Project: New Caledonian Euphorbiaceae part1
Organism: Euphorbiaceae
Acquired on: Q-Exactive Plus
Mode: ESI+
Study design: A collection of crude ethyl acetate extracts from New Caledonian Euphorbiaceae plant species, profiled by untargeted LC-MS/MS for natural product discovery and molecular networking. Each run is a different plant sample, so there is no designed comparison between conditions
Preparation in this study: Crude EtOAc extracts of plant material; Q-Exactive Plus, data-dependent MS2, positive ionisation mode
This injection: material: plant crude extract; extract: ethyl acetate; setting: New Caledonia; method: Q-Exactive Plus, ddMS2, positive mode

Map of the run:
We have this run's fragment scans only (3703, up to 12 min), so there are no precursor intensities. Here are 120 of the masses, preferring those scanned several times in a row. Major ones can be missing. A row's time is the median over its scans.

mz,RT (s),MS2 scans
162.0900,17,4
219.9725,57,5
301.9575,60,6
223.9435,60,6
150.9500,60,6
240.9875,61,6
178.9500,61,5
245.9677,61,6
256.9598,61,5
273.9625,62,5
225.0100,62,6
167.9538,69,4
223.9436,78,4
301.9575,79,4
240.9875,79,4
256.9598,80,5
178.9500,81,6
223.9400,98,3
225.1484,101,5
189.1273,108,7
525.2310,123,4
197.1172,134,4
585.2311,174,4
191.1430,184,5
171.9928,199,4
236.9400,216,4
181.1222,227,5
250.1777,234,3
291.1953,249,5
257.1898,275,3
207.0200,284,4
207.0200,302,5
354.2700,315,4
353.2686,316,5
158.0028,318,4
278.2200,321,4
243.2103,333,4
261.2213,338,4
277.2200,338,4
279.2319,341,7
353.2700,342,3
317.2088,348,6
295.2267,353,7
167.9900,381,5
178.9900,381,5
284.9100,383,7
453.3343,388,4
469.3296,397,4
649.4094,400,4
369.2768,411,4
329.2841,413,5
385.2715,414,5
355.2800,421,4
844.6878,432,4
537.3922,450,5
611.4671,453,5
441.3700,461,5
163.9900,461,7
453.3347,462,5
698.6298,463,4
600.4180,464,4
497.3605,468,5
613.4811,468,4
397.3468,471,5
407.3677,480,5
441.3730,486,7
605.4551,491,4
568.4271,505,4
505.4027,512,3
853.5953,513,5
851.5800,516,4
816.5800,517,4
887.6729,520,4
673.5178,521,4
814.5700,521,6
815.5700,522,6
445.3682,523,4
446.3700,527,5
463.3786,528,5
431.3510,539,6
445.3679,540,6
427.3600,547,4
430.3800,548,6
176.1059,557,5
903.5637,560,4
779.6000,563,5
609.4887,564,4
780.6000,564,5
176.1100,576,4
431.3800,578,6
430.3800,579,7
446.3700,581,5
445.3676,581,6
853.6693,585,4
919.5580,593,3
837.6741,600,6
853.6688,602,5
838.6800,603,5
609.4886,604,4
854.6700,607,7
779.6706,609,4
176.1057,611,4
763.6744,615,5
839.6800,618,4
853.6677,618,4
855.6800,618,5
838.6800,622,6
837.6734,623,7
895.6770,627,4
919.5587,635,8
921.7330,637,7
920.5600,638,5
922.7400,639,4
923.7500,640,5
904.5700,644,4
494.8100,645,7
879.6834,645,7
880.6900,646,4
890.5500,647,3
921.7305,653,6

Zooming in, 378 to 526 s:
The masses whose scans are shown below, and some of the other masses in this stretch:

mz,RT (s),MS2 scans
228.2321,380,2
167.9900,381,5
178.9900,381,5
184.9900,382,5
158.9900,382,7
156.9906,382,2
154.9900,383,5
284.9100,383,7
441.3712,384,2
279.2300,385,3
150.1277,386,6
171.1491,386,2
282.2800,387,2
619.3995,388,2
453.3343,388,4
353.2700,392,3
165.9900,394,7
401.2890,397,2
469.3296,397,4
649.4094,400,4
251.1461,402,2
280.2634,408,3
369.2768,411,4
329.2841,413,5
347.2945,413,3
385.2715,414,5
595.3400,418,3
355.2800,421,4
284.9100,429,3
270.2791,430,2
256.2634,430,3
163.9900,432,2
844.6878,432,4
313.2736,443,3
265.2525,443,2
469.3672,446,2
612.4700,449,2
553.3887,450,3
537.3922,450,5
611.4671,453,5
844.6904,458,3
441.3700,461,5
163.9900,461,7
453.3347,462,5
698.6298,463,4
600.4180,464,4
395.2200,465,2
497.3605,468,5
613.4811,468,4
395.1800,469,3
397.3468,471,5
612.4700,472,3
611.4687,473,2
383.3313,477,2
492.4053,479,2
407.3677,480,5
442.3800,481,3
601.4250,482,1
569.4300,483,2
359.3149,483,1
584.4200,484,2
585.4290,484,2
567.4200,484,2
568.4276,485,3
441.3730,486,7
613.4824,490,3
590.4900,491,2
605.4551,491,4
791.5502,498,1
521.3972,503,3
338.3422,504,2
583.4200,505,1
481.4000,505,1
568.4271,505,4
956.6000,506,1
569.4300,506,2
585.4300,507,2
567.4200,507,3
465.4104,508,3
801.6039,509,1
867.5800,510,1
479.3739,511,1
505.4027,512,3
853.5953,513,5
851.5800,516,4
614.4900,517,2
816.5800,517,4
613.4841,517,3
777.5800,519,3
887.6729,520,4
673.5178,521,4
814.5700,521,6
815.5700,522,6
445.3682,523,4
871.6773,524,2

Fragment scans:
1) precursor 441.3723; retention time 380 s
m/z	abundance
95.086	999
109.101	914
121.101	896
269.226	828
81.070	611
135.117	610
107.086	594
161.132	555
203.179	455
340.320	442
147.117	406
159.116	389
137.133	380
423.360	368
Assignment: By mass alone: 159.116 C12H15+, 147.117 C11H15+, 137.133 C10H17+, 109.101 C8H13+, 107.086 C8H11+, 95.086 C7H11+, 81.070 C6H9+. No formula scored well. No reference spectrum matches.

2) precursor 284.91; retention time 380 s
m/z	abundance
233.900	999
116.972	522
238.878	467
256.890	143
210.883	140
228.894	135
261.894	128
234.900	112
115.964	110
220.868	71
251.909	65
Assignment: Reads as inorganic or metal-containing ion.

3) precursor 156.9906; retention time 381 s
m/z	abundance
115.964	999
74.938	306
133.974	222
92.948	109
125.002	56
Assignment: Reads as inorganic or metal-containing ion.

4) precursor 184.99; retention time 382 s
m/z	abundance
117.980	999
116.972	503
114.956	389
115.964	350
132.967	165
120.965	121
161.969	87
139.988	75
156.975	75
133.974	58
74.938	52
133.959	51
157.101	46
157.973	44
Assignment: Reads as inorganic or metal-containing ion.

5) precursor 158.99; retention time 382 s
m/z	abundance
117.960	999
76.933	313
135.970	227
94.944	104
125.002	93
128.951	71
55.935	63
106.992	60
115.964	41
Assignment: Reads as inorganic or metal-containing ion.

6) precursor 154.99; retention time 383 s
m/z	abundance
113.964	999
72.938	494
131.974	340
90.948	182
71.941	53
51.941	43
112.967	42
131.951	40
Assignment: Reads as inorganic or metal-containing ion.

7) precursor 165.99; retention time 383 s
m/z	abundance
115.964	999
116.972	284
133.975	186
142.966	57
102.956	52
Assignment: Reads as inorganic or metal-containing ion.

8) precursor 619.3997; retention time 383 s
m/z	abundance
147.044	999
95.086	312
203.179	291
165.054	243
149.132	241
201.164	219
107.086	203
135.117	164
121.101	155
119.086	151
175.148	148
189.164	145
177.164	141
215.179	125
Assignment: By mass alone: 149.132 C11H17+, 119.086 C9H11+, 107.086 C8H11+, 95.086 C7H11+. No formula scored well. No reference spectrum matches.

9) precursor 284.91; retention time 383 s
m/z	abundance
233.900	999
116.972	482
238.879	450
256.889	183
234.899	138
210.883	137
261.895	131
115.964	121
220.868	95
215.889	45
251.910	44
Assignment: Reads as inorganic or metal-containing ion.

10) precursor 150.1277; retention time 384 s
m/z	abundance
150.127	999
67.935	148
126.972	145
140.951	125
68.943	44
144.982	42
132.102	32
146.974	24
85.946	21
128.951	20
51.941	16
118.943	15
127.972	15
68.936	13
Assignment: No formula scored well. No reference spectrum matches.

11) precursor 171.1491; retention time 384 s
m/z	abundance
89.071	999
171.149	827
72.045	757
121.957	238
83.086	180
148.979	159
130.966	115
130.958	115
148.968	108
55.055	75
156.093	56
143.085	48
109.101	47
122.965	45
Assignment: By mass alone: 89.071 C3H9N2O+, 83.086 C6H11+, 72.045 C3H6NO+, 55.055 C4H7+. No formula scored well. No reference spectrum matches.

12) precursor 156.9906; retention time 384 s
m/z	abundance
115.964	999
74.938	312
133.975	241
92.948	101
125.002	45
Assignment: Reads as inorganic or metal-containing ion.

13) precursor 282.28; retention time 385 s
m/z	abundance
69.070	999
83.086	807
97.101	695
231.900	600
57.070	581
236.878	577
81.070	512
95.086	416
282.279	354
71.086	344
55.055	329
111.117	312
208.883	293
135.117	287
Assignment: By mass alone: 111.117 C8H15+, 97.101 C7H13+, 95.086 C7H11+, 83.086 C6H11+, 81.070 C6H9+, 71.086 C5H11+, 69.070 C5H9+, 57.070 C4H9+, 55.055 C4H7+. No formula scored well. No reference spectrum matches.

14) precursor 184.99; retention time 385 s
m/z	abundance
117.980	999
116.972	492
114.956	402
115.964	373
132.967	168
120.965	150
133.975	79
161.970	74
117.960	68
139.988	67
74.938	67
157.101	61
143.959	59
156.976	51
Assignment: Reads as inorganic or metal-containing ion.

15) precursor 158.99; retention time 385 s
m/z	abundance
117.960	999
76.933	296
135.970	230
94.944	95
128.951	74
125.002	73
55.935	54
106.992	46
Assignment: Reads as inorganic or metal-containing ion.

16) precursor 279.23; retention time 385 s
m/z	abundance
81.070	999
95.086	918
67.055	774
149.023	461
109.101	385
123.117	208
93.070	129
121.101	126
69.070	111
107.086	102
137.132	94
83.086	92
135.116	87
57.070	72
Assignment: By mass alone: 137.132 C10H17+, 123.117 C9H15+, 83.086 C6H11+, 69.070 C5H9+, 67.055 C5H7+, 57.070 C4H9+. No formula scored well. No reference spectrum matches.

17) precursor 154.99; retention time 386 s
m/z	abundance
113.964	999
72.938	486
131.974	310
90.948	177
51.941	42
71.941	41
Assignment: Reads as inorganic or metal-containing ion.

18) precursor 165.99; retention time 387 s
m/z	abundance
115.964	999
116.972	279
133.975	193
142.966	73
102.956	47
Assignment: Reads as inorganic or metal-containing ion.

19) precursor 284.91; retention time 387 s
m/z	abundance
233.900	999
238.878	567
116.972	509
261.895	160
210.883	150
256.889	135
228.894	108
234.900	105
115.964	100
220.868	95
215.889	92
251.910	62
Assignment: Reads as inorganic or metal-containing ion.

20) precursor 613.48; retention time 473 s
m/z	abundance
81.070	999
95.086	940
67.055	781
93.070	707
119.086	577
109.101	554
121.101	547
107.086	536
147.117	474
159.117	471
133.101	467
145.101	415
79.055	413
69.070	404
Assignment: C39H64O5, seen as [M+H]+: DG 36:6. Sum composition; the individual chains are not resolved. Class: diacylglycerol.
Peak assignments:
- 67.055 C5H7+
- 69.070 C5H9+
- 79.055 C6H7+
- 81.070 C6H9+
- 93.070 C7H9+
- 95.086 C7H11+
- 107.086 C8H11+
- 109.101 C8H13+
- 119.086 C9H11+
- 145.101 C11H13+
- 147.117 C11H15+
- 159.117 C12H15+

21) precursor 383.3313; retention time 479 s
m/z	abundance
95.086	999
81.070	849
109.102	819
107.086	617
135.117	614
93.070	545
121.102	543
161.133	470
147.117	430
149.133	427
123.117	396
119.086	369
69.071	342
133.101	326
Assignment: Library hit: 24-oxocholesterol (LMST01010133); C27H44O2; [M+H-H2O]+; C12(C)CCC(O)CC1=CCC1C2CCC2(C)C(C(C)CCC(=O)C(C)C)CCC12. Stereochemistry is not determined. (Lipids and lipid-like molecules > Steroids and steroid derivatives).
Peak assignments:
- 69.071 C5H9+
- 81.070 C6H9+
- 93.070 C7H9+
- 95.086 C7H11+
- 107.086 C8H11+
- 109.102 C8H13+
- 119.086 C9H11+
- 123.117 C9H15+
- 147.117 C11H15+
- 149.133 C11H17+
- 161.133 C12H17+

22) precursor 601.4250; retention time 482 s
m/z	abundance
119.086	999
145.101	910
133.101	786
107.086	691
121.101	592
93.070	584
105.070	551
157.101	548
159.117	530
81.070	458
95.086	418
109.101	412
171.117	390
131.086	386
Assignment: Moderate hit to Nostoxanthin, C1(C=CC(C)=CC=CC(C)=CC=CC=C(C)C=CC=C(C)C=CC2=C(C)CC(O)C(O)C2(C)C)=C(C)CC(O)C(O)C1(C)C; C40H56O4 as [M+H]+. The formula is firmer than the structure. Class: Prenol lipids.
Peak assignments:
- 93.070 C7H9+
- 95.086 C7H11+
- 105.070 C8H9+
- 107.086 C8H11+
- 109.101 C8H13+
- 119.086 C9H11+
- 131.086 C10H11+
- 145.101 C11H13+
- 157.101 C12H13+
- 159.117 C12H15+
- 171.117 C13H15+

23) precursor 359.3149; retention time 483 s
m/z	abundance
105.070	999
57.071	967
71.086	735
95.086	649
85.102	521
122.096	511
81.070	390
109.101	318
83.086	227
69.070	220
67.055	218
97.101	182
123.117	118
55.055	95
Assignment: Ion C21H43O4+; neutral C21H42O4, RDBE 1; structure open.
Peak assignments:
- 55.055 C4H7+
- 57.071 C4H9+
- 67.055 C5H7+
- 69.070 C5H9+
- 71.086 C5H11+
- 81.070 C6H9+
- 83.086 C6H11+
- 85.102 C6H13+
- 95.086 C7H11+
- 97.101 C7H13+
- 105.070 C8H9+
- 109.101 C8H13+
- 123.117 C9H15+

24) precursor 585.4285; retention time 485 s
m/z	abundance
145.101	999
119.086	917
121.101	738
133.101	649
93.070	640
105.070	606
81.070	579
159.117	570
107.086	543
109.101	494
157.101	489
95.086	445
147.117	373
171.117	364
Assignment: Tentative: Antheraxanthin (C40H56O3, [M+H]+), CC(C=CC=C(C)C=CC1=C(C)CC(O)CC1(C)C)=CC=CC=C(C)C=CC=C(C)C=CC12OC1(C)CC(O)CC2(C)C, or a close isomer. Belongs to Lipids and lipid-like molecules > Prenol lipids.
Peak assignments:
- 93.070 C7H9+
- 95.086 C7H11+
- 105.070 C8H9+
- 107.086 C8H11+
- 109.101 C8H13+
- 119.086 C9H11+
- 145.101 C11H13+
- 147.117 C11H15+
- 157.101 C12H13+
- 159.117 C12H15+
- 171.117 C13H15+

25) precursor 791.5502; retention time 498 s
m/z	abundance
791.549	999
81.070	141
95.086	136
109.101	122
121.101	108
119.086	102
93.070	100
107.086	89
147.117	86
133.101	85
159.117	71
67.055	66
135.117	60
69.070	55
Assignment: By mass alone: 159.117 C12H15+, 147.117 C11H15+, 119.086 C9H11+, 109.101 C8H13+, 107.086 C8H11+, 95.086 C7H11+, 93.070 C7H9+, 81.070 C6H9+, 69.070 C5H9+, 67.055 C5H7+. No formula scored well. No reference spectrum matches.

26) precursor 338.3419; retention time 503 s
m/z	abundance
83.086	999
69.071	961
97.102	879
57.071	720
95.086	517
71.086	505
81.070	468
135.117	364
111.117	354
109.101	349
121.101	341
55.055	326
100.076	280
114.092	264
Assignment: FA 22:1 amide, C22H43NO, [M+H]+ (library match). Double-bond position and branching are not determined. Belongs to fatty acid amide.
Peak assignments:
- 55.055 C4H7+
- 57.071 C4H9+
- 69.071 C5H9+
- 71.086 C5H11+
- 81.070 C6H9+
- 83.086 C6H11+
- 95.086 C7H11+
- 97.102 C7H13+
- 100.076 C5H10NO+
- 109.101 C8H13+
- 111.117 C8H15+
- 114.092 C6H12NO+

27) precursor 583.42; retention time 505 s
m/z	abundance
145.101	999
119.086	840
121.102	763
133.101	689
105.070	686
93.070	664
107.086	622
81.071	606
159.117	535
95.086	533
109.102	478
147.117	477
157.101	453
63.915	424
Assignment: By mass alone: 159.117 C12H15+, 157.101 C12H13+, 147.117 C11H15+, 145.101 C11H13+, 119.086 C9H11+, 109.102 C8H13+, 107.086 C8H11+, 105.070 C8H9+, 95.086 C7H11+, 93.070 C7H9+. No formula scored well. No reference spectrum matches.

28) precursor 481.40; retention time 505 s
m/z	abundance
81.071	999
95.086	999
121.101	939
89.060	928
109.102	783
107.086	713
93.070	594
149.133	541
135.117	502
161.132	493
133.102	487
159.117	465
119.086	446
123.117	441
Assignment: By mass alone: 161.132 C12H17+, 159.117 C12H15+, 149.133 C11H17+, 123.117 C9H15+, 119.086 C9H11+, 109.102 C8H13+, 107.086 C8H11+, 95.086 C7H11+, 93.070 C7H9+, 89.060 C4H9O2+, 81.071 C6H9+. Possible markers: 89.060 (polyethylene glycol unit). No formula scored well. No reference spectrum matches.

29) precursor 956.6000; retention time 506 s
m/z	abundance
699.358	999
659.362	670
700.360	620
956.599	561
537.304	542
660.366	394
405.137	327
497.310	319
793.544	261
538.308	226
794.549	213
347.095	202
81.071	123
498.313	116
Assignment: By mass alone: 81.071 C6H9+. No formula scored well. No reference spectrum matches.

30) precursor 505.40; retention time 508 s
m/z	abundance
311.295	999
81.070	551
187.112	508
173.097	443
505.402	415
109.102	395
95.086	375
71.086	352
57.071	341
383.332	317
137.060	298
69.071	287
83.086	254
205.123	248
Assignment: By mass alone: 137.060 C8H9O2+, 109.102 C8H13+, 95.086 C7H11+, 83.086 C6H11+, 81.070 C6H9+. No formula scored well. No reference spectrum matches.

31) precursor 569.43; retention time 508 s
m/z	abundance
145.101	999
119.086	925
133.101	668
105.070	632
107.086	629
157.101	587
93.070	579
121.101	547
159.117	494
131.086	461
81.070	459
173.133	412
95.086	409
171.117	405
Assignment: By mass alone: 173.133 C13H17+, 171.117 C13H15+, 159.117 C12H15+, 157.101 C12H13+, 145.101 C11H13+, 131.086 C10H11+, 119.086 C9H11+, 107.086 C8H11+, 105.070 C8H9+, 95.086 C7H11+, 93.070 C7H9+, 81.070 C6H9+. No formula scored well. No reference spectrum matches.

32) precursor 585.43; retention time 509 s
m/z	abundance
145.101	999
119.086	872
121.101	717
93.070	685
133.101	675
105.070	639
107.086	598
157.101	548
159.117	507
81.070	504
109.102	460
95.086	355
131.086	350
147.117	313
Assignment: Tentative: Antheraxanthin (C40H56O3, [M+H]+), C(=CC=C(C)C=CC=C(C)C=CC1=C(C)CC(O)CC1(C)C)C=C(C)C=CC=C(C)C=CC12OC1(C)CC(O)CC2(C)C, or a close isomer. Belongs to Lipids and lipid-like molecules / Prenol lipids.
Peak assignments:
- 93.070 C7H9+
- 95.086 C7H11+
- 105.070 C8H9+
- 107.086 C8H11+
- 109.102 C8H13+
- 119.086 C9H11+
- 131.086 C10H11+
- 145.101 C11H13+
- 147.117 C11H15+
- 157.101 C12H13+
- 159.117 C12H15+

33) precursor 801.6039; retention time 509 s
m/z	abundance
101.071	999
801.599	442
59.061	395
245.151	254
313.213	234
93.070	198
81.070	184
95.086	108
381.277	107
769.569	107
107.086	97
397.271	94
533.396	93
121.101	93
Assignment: By mass alone: 107.086 C8H11+, 101.071 C4H9N2O+, 95.086 C7H11+, 93.070 C7H9+, 81.070 C6H9+. No formula scored well. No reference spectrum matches.

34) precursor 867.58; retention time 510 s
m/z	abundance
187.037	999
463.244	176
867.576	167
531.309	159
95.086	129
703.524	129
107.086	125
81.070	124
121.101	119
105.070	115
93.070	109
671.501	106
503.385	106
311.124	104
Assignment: By mass alone: 107.086 C8H11+, 105.070 C8H9+, 95.086 C7H11+, 93.070 C7H9+, 81.070 C6H9+. No formula scored well. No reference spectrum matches.

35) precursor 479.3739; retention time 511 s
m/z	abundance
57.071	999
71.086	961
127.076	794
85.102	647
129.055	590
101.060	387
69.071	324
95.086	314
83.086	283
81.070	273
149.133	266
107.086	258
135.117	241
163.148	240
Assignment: By mass alone: 163.148 C12H19+, 149.133 C11H17+, 129.055 C6H9O3+, 127.076 C7H11O2+, 107.086 C8H11+, 101.060 C5H9O2+, 95.086 C7H11+, 85.102 C6H13+, 83.086 C6H11+, 81.070 C6H9+, 71.086 C5H11+. No formula scored well. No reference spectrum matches.

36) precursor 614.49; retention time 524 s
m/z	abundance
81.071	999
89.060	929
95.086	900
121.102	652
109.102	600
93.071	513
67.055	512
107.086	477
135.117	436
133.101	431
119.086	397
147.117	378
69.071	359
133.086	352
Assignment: By mass alone: 147.117 C11H15+, 119.086 C9H11+, 109.102 C8H13+, 107.086 C8H11+, 95.086 C7H11+, 93.071 C7H9+, 89.060 C4H9O2+. Possible markers: 89.060 (polyethylene glycol unit). No formula scored well. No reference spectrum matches.

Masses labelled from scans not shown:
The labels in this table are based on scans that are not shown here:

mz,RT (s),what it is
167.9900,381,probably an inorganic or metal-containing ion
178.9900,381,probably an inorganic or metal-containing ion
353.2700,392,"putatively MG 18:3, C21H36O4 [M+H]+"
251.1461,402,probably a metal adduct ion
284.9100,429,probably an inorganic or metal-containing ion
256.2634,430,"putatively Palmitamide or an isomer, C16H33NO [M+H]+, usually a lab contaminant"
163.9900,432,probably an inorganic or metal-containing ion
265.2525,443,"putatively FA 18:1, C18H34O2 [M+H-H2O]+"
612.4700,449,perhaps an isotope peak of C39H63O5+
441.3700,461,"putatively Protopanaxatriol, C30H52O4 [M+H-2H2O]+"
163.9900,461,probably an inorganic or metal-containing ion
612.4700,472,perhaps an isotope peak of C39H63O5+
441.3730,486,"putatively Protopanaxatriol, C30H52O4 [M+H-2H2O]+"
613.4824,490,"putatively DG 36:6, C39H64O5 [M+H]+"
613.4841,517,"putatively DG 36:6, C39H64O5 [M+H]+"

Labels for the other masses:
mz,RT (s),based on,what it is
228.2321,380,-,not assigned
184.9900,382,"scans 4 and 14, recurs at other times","probably an inorganic or metal-containing ion (perhaps background, or a peak's tail)"
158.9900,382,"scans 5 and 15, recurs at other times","probably an inorganic or metal-containing ion (perhaps background, or a peak's tail)"
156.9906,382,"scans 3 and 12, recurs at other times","probably an inorganic or metal-containing ion (perhaps background, or a peak's tail)"
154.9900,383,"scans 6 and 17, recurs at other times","probably an inorganic or metal-containing ion (perhaps background, or a peak's tail)"
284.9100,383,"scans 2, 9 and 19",probably an inorganic or metal-containing ion
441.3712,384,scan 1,not assigned
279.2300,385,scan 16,not assigned
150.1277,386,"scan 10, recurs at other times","not assigned (perhaps background, or a peak's tail)"
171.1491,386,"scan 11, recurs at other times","not assigned (perhaps background, or a peak's tail)"
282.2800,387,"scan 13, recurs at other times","not assigned (perhaps background, or a peak's tail)"
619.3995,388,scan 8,not assigned
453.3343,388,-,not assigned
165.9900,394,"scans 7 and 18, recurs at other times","probably an inorganic or metal-containing ion (perhaps background, or a peak's tail)"
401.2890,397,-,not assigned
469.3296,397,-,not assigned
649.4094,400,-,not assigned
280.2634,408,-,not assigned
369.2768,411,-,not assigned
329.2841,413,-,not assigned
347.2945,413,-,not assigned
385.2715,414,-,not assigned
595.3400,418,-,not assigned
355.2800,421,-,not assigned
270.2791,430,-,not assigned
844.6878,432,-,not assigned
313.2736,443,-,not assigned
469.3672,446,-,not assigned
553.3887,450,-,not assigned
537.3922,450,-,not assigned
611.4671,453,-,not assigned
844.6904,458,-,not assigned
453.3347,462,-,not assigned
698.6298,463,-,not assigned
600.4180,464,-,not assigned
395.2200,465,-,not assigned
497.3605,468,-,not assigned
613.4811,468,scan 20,"putatively DG 36:6, C39H64O5 [M+H]+"
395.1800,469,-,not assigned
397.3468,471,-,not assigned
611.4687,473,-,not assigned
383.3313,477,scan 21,"putatively 24-oxocholesterol (LMST01010133), C27H44O2 [M+H-H2O]+"
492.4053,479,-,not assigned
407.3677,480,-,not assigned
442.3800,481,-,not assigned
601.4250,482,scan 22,"tentatively Nostoxanthin or an isomer, C40H56O4 [M+H]+"
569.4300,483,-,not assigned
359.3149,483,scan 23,C21H43O4+
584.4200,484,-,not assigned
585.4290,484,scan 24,"tentatively Antheraxanthin or an isomer, C40H56O3 [M+H]+"
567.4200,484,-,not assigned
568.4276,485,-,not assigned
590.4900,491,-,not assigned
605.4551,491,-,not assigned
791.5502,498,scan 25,not assigned
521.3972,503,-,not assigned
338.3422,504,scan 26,"putatively FA 22:1 amide, C22H43NO [M+H]+, usually a lab contaminant"
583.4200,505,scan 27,not assigned
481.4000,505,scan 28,not assigned
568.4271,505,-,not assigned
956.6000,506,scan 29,not assigned
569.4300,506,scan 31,not assigned
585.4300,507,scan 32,"tentatively Antheraxanthin or an isomer, C40H56O3 [M+H]+"
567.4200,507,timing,probably [M+H-H2O]+ of the molecule that gives 585.4300 (tentatively Antheraxanthin or an isomer)
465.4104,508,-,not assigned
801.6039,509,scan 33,not assigned
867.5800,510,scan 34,not assigned
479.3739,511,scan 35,not assigned
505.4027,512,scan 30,not assigned
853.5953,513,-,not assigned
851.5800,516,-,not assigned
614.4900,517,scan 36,not assigned
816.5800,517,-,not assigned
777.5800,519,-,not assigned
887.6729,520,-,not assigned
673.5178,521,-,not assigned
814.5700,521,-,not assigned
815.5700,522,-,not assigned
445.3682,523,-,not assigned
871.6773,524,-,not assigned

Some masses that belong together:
- At 507 s, 2 masses probably come from one molecule, tentatively Antheraxanthin or an isomer (C40H56O3): 585.4300 [M+H]+ and 567.4200 [M+H-H2O]+.